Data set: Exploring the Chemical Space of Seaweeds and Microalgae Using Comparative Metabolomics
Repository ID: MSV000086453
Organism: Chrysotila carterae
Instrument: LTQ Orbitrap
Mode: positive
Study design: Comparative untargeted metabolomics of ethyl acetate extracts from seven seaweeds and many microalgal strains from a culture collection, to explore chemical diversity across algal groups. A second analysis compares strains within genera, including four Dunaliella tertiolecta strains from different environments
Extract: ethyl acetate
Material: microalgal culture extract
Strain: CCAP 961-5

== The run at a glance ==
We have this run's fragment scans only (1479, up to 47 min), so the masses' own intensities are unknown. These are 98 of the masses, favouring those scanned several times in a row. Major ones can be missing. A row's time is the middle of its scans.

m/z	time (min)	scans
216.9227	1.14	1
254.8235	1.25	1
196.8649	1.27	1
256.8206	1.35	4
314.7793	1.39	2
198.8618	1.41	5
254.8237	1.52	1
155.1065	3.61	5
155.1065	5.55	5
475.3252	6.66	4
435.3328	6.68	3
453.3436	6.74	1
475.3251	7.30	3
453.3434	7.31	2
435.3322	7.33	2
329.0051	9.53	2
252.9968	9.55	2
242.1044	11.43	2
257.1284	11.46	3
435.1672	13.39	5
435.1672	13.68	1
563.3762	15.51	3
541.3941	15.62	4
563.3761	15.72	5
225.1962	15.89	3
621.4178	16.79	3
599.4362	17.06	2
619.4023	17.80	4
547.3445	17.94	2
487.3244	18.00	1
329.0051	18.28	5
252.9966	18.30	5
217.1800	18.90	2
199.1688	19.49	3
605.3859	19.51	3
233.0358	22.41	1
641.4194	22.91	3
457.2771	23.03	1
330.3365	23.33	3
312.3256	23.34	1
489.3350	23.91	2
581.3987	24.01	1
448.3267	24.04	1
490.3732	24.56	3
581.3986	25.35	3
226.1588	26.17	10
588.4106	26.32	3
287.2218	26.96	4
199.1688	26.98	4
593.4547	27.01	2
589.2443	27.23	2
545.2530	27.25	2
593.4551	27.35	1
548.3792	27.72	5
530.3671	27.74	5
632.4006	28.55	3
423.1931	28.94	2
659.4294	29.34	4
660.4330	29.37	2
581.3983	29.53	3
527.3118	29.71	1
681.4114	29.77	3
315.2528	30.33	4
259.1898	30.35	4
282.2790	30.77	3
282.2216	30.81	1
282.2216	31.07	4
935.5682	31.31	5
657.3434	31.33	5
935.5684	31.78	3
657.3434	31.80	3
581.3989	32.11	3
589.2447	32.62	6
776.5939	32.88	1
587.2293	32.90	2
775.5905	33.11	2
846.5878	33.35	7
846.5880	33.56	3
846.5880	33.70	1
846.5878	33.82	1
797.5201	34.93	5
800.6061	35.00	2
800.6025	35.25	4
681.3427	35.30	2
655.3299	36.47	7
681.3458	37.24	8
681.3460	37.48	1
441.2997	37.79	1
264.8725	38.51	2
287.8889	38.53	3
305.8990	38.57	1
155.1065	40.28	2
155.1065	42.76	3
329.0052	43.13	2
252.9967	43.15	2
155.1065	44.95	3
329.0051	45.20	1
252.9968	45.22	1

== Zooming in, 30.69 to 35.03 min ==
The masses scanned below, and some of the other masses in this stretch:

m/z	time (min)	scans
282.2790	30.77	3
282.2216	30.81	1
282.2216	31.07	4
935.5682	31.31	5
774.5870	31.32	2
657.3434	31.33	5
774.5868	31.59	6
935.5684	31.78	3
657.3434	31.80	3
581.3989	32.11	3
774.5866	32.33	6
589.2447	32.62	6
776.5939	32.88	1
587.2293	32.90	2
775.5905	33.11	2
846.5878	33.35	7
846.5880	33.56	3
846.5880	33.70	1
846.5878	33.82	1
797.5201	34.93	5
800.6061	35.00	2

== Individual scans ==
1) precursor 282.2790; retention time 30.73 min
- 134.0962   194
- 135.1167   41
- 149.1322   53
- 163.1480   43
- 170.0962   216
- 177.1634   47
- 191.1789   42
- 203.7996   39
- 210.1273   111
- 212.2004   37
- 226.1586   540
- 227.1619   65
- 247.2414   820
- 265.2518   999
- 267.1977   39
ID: Ion formula C18H36NO+; adduct and structure open.
Peaks:
m/z 135.1167 C10H15+
m/z 149.1322 C11H17+
m/z 247.2414 C18H31+ (H2O + NH3 lost)
m/z 265.2518 C18H33O+ (NH3 lost)

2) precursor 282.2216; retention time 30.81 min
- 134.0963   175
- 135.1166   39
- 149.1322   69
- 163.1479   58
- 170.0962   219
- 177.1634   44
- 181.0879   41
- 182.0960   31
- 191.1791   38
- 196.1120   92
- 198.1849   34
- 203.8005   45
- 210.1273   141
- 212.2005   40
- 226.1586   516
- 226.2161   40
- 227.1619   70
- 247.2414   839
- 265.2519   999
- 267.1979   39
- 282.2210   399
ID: C20H28N+; most likely C20H27N as [M+H]+. No structure assigned. Much of the strong signal is not assigned to this ion.

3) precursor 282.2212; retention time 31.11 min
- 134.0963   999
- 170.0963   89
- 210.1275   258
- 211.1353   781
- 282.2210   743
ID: C20H28N+; most likely C20H27N as [M+H]+. No structure assigned.
Candidates for C20H27N [M+H]+, with the chance of each:
N-phenyl-4-(2,4,4-trimethylpentan-2-yl)aniline, CC(C)(C)CC(C)(C)c1ccc(Nc2ccccc2)cc1 32%
DBDPA, CC(C)(C)c1ccc(Nc2ccc(C(C)(C)C)cc2)cc1 4%
something else 64%
Peaks:
m/z 134.0963 C9H12N+
m/z 170.0963 C12H12N+
m/z 210.1275 C15H16N+ (C5H12 lost)
m/z 211.1353 C15H17N+•
m/z 282.2210 precursor

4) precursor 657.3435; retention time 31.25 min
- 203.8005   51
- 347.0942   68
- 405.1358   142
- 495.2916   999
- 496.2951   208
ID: Losses from the precursor: C6H10O5 to 495.2916. Formula: undetermined. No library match.

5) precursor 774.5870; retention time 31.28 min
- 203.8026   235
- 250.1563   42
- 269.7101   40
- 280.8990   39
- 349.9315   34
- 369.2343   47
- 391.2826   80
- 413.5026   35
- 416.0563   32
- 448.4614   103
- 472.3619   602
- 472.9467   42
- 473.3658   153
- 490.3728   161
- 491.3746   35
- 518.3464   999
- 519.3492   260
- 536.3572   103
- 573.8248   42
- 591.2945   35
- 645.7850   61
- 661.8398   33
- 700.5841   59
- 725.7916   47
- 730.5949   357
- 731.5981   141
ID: Tentative composition C46H80NO8+.
Peaks:
m/z 472.3619 C26H50NO6+
m/z 490.3728 C26H52NO7+
m/z 518.3464 C30H48NO6+
m/z 536.3572 C30H50NO7+

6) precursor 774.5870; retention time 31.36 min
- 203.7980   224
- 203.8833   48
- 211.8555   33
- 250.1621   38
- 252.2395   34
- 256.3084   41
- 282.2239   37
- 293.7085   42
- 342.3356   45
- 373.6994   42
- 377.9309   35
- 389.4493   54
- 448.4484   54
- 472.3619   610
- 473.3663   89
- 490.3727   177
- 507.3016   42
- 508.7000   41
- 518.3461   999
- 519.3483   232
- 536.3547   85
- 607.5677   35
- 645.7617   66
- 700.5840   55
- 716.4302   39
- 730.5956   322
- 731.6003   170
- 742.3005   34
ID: Tentative composition C46H80NO8+.
Peaks:
m/z 342.3356 C21H44NO2+
m/z 472.3619 C26H50NO6+
m/z 490.3727 C26H52NO7+
m/z 518.3461 C30H48NO6+

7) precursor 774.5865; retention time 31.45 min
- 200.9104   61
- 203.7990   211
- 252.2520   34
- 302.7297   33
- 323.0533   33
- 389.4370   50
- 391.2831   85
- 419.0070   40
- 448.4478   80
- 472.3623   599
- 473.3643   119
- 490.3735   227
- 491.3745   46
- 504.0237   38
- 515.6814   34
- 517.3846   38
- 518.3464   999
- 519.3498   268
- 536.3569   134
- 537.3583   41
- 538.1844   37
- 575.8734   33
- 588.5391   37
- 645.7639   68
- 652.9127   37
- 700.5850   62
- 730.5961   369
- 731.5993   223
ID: Tentative composition C46H80NO8+.
Peaks:
m/z 391.2831 C24H39O4+
m/z 472.3623 C26H50NO6+
m/z 490.3735 C26H52NO7+
m/z 518.3464 C30H48NO6+
m/z 536.3569 C30H50NO7+
m/z 730.5961 C45H80NO6+ (CO2 lost)

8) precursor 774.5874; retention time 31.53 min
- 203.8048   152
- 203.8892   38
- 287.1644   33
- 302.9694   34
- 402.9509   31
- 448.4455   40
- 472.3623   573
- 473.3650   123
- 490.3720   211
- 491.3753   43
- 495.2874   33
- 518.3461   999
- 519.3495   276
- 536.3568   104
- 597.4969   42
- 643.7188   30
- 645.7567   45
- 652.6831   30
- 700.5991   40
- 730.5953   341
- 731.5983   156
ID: Tentative composition C46H80NO8+.
Peaks:
m/z 472.3623 C26H50NO6+
m/z 518.3461 C30H48NO6+
m/z 536.3568 C30H50NO7+

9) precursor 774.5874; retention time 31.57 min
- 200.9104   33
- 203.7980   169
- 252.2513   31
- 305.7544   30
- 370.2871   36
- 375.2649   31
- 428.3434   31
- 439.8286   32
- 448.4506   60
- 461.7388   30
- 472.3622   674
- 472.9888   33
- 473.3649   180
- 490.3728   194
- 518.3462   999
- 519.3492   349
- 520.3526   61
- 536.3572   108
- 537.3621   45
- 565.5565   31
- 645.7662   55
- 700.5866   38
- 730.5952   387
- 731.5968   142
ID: Tentative composition C46H80NO8+.
Peaks:
m/z 448.4506 C30H58NO+
m/z 472.3622 C26H50NO6+
m/z 490.3728 C26H52NO7+
m/z 518.3462 C30H48NO6+
m/z 536.3572 C30H50NO7+

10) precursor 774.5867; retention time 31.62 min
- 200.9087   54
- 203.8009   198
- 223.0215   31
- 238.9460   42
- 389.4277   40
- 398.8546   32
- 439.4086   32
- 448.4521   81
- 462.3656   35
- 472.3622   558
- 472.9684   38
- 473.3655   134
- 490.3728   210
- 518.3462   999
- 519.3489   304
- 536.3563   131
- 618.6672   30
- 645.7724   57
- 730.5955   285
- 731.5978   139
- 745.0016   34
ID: Tentative composition C46H80NO8+.
Peaks:
m/z 448.4521 C30H58NO+
m/z 472.3622 C26H50NO6+
m/z 490.3728 C26H52NO7+
m/z 518.3462 C30H48NO6+

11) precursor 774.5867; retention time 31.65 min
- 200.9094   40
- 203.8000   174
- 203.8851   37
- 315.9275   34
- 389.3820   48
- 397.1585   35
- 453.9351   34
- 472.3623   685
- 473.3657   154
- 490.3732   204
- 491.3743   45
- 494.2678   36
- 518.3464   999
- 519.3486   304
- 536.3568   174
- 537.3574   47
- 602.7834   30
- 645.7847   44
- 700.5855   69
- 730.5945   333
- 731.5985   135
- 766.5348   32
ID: Tentative composition C46H80NO8+.
Peaks:
m/z 472.3623 C26H50NO6+
m/z 490.3732 C26H52NO7+
m/z 518.3464 C30H48NO6+
m/z 536.3568 C30H50NO7+

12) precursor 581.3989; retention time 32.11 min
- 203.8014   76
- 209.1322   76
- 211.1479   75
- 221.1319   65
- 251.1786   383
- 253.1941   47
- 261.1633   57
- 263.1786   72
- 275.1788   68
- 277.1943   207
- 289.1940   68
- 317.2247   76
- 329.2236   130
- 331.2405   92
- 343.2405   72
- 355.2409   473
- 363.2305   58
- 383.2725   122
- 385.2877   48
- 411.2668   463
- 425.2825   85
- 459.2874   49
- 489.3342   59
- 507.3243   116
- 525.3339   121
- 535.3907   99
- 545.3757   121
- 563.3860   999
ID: C40H53O3+; most likely C40H52O3 as [M+H]+. No structure assigned.

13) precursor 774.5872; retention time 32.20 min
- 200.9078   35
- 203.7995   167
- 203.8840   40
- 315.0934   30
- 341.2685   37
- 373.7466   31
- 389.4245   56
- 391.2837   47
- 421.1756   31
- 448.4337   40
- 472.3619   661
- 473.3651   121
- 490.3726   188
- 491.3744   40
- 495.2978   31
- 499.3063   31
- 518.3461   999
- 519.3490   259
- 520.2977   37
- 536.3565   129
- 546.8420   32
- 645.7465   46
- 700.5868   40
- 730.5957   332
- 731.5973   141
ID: Tentative composition C46H80NO8+.
Peaks:
m/z 391.2837 C24H39O4+
m/z 472.3619 C26H50NO6+
m/z 490.3726 C26H52NO7+
m/z 518.3461 C30H48NO6+
m/z 700.5868 C44H78NO5+ (C2H2O3 lost)

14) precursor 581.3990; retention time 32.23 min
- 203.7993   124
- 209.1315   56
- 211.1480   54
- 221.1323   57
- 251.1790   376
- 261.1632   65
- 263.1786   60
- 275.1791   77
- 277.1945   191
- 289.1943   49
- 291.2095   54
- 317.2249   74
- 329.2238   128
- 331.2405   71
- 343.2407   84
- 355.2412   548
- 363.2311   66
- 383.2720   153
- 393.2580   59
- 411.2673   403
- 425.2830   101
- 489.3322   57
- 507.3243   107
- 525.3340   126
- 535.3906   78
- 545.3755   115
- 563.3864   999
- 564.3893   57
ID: C40H53O3+; most likely C40H52O3 as [M+H]+. No structure assigned. Likely class: Prenol lipids.
Peaks:
m/z 209.1315 C16H17+
m/z 211.1480 C16H19+
m/z 221.1323 C17H17+
m/z 251.1790 C19H23+
m/z 261.1632 C20H21+
m/z 263.1786 C20H23+
m/z 275.1791 C21H23+
m/z 277.1945 C21H25+
m/z 289.1943 C22H25+
m/z 355.2412 C27H31+
m/z 363.2311 C25H31O2+
m/z 393.2580 C30H33+
m/z 411.2673 C30H35O+
m/z 425.2830 C31H37O+
m/z 507.3243 C36H43O2+ (C4H10O lost)

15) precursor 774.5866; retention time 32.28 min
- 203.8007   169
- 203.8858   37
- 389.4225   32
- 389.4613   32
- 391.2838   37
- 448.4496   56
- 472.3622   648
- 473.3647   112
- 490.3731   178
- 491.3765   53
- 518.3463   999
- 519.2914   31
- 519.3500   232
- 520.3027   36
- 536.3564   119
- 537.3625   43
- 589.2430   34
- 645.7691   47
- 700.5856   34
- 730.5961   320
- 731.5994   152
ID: Tentative composition C46H80NO8+.
Peaks:
m/z 472.3622 C26H50NO6+
m/z 490.3731 C26H52NO7+
m/z 518.3463 C30H48NO6+
m/z 730.5961 C45H80NO6+ (CO2 lost)

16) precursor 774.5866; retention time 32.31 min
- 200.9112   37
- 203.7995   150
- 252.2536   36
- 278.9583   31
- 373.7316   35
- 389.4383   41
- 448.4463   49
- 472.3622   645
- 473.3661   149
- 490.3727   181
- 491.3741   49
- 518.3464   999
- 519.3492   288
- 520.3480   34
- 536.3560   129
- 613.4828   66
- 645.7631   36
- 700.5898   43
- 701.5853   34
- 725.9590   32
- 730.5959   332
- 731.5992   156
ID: Tentative composition C46H80NO8+.
Peaks:
m/z 472.3622 C26H50NO6+
m/z 490.3727 C26H52NO7+
m/z 518.3464 C30H48NO6+
m/z 613.4828 C39H65O5+
m/z 730.5959 C45H80NO6+ (CO2 lost)

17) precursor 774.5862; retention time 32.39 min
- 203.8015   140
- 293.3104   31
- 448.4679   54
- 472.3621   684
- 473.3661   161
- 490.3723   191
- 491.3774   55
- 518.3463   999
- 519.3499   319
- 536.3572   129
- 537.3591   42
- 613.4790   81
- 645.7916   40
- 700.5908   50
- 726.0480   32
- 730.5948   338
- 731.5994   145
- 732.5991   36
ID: Tentative composition C46H80NO8+.
Peaks:
m/z 472.3621 C26H50NO6+
m/z 490.3723 C26H52NO7+
m/z 518.3463 C30H48NO6+
m/z 536.3572 C30H50NO7+

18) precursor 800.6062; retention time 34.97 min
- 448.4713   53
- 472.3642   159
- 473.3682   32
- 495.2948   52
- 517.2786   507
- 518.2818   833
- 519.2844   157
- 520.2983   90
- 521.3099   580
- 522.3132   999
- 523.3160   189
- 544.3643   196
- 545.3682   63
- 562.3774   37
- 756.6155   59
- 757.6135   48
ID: Tentative composition C48H82NO8+. Much of the strong signal is not assigned to this ion.

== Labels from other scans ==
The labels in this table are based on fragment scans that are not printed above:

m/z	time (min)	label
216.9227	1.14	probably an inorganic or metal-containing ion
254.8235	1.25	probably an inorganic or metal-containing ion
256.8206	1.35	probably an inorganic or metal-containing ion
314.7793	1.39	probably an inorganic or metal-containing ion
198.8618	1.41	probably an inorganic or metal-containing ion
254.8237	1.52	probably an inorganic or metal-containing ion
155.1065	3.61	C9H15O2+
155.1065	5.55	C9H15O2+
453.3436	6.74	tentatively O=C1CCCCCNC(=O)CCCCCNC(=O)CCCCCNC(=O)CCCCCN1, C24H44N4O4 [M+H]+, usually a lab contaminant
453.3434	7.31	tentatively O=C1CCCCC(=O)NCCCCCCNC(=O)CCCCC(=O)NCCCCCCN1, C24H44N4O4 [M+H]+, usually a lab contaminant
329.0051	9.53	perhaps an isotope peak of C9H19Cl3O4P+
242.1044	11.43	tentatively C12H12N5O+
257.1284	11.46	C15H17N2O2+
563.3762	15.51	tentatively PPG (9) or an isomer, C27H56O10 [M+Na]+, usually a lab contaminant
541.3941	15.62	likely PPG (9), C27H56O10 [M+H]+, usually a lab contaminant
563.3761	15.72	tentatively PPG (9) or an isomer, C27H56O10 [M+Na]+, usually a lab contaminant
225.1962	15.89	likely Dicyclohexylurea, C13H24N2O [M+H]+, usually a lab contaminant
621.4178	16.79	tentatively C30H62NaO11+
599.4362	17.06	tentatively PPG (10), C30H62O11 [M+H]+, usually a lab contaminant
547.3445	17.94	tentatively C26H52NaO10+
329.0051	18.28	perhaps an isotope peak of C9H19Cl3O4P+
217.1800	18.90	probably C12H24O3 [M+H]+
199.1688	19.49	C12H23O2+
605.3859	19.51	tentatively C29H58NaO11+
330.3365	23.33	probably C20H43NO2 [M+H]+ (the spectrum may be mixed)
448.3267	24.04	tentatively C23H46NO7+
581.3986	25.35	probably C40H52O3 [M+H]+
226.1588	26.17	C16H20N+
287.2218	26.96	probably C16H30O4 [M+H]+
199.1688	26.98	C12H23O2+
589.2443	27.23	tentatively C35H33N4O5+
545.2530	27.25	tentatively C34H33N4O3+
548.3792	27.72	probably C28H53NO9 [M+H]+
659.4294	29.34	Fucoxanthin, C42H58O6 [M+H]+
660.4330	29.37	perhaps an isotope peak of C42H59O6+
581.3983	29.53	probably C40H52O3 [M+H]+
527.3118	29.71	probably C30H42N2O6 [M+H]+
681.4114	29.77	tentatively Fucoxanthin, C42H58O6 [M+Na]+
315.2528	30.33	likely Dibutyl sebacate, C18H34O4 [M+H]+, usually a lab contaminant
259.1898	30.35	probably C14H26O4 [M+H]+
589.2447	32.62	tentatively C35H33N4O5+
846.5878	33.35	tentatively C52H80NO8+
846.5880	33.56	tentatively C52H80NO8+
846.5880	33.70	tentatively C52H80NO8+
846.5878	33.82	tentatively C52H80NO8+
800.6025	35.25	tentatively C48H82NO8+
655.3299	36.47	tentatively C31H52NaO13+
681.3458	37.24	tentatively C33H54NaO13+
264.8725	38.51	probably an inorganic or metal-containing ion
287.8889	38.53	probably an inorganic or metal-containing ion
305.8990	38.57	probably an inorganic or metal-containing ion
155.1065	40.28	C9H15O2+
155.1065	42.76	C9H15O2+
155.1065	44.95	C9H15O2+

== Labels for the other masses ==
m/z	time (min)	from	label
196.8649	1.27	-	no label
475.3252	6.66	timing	probably [M+Na]+ of the molecule that gives 453.3436 (tentatively O=C1CCCCCNC(=O)CCCCCNC(=O)CCCCCNC(=O)CCCCCN1), usually a lab contaminant
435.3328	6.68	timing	probably [M+H-H2O]+ of the molecule that gives 453.3436 (tentatively O=C1CCCCCNC(=O)CCCCCNC(=O)CCCCCNC(=O)CCCCCN1), usually a lab contaminant
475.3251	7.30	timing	probably [M+Na]+ of the molecule that gives 453.3434 (tentatively O=C1CCCCC(=O)NCCCCCCNC(=O)CCCCC(=O)NCCCCCCN1), usually a lab contaminant
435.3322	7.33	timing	probably [M+H-H2O]+ of the molecule that gives 453.3434 (tentatively O=C1CCCCC(=O)NCCCCCCNC(=O)CCCCC(=O)NCCCCCCN1), usually a lab contaminant
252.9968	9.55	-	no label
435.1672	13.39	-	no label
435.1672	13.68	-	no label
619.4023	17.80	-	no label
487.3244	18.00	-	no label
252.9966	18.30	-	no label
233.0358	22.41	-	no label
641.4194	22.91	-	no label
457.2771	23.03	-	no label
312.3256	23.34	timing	probably [M+H-H2O]+ of the molecule that gives 330.3365 (C20H43NO2)
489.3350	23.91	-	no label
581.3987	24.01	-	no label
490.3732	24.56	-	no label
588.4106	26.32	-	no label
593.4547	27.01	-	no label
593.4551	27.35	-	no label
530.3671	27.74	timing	probably [M+H-H2O]+ of the molecule that gives 548.3792 (C28H53NO9)
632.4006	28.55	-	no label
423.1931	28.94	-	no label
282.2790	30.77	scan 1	C18H36NO+
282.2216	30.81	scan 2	probably C20H27N [M+H]+ (the spectrum may be mixed)
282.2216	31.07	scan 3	probably C20H27N [M+H]+
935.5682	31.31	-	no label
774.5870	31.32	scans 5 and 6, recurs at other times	tentatively C46H80NO8+ (perhaps background, or a peak's tail)
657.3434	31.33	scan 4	no label
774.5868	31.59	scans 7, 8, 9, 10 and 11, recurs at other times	tentatively C46H80NO8+ (perhaps background, or a peak's tail)
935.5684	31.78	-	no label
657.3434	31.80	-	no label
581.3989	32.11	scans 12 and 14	probably C40H52O3 [M+H]+
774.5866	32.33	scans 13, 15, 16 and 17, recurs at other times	tentatively C46H80NO8+ (perhaps background, or a peak's tail)
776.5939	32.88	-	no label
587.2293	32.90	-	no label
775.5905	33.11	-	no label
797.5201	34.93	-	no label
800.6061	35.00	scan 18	tentatively C48H82NO8+ (the spectrum may be mixed)
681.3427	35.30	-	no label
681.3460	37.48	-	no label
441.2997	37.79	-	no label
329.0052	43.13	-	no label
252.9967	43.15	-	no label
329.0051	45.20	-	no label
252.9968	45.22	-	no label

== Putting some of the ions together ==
- At 6.74 min, 3 masses probably come from one molecule, tentatively O=C1CCCCCNC(=O)CCCCCNC(=O)CCCCCNC(=O)CCCCCN1 (C24H44N4O4), usually a lab contaminant: 453.3436 [M+H]+, 475.3252 [M+Na]+ and 435.3328 [M+H-H2O]+.
- At 7.31 min, 3 masses probably come from one molecule, tentatively O=C1CCCCC(=O)NCCCCCCNC(=O)CCCCC(=O)NCCCCCCN1 (C24H44N4O4), usually a lab contaminant: 453.3434 [M+H]+, 475.3251 [M+Na]+ and 435.3322 [M+H-H2O]+.
- At 23.33 min, 2 masses probably come from one molecule, C20H43NO2: 330.3365 [M+H]+ and 312.3256 [M+H-H2O]+.
- At 27.72 min, 2 masses probably come from one molecule, C28H53NO9: 548.3792 [M+H]+ and 530.3671 [M+H-H2O]+.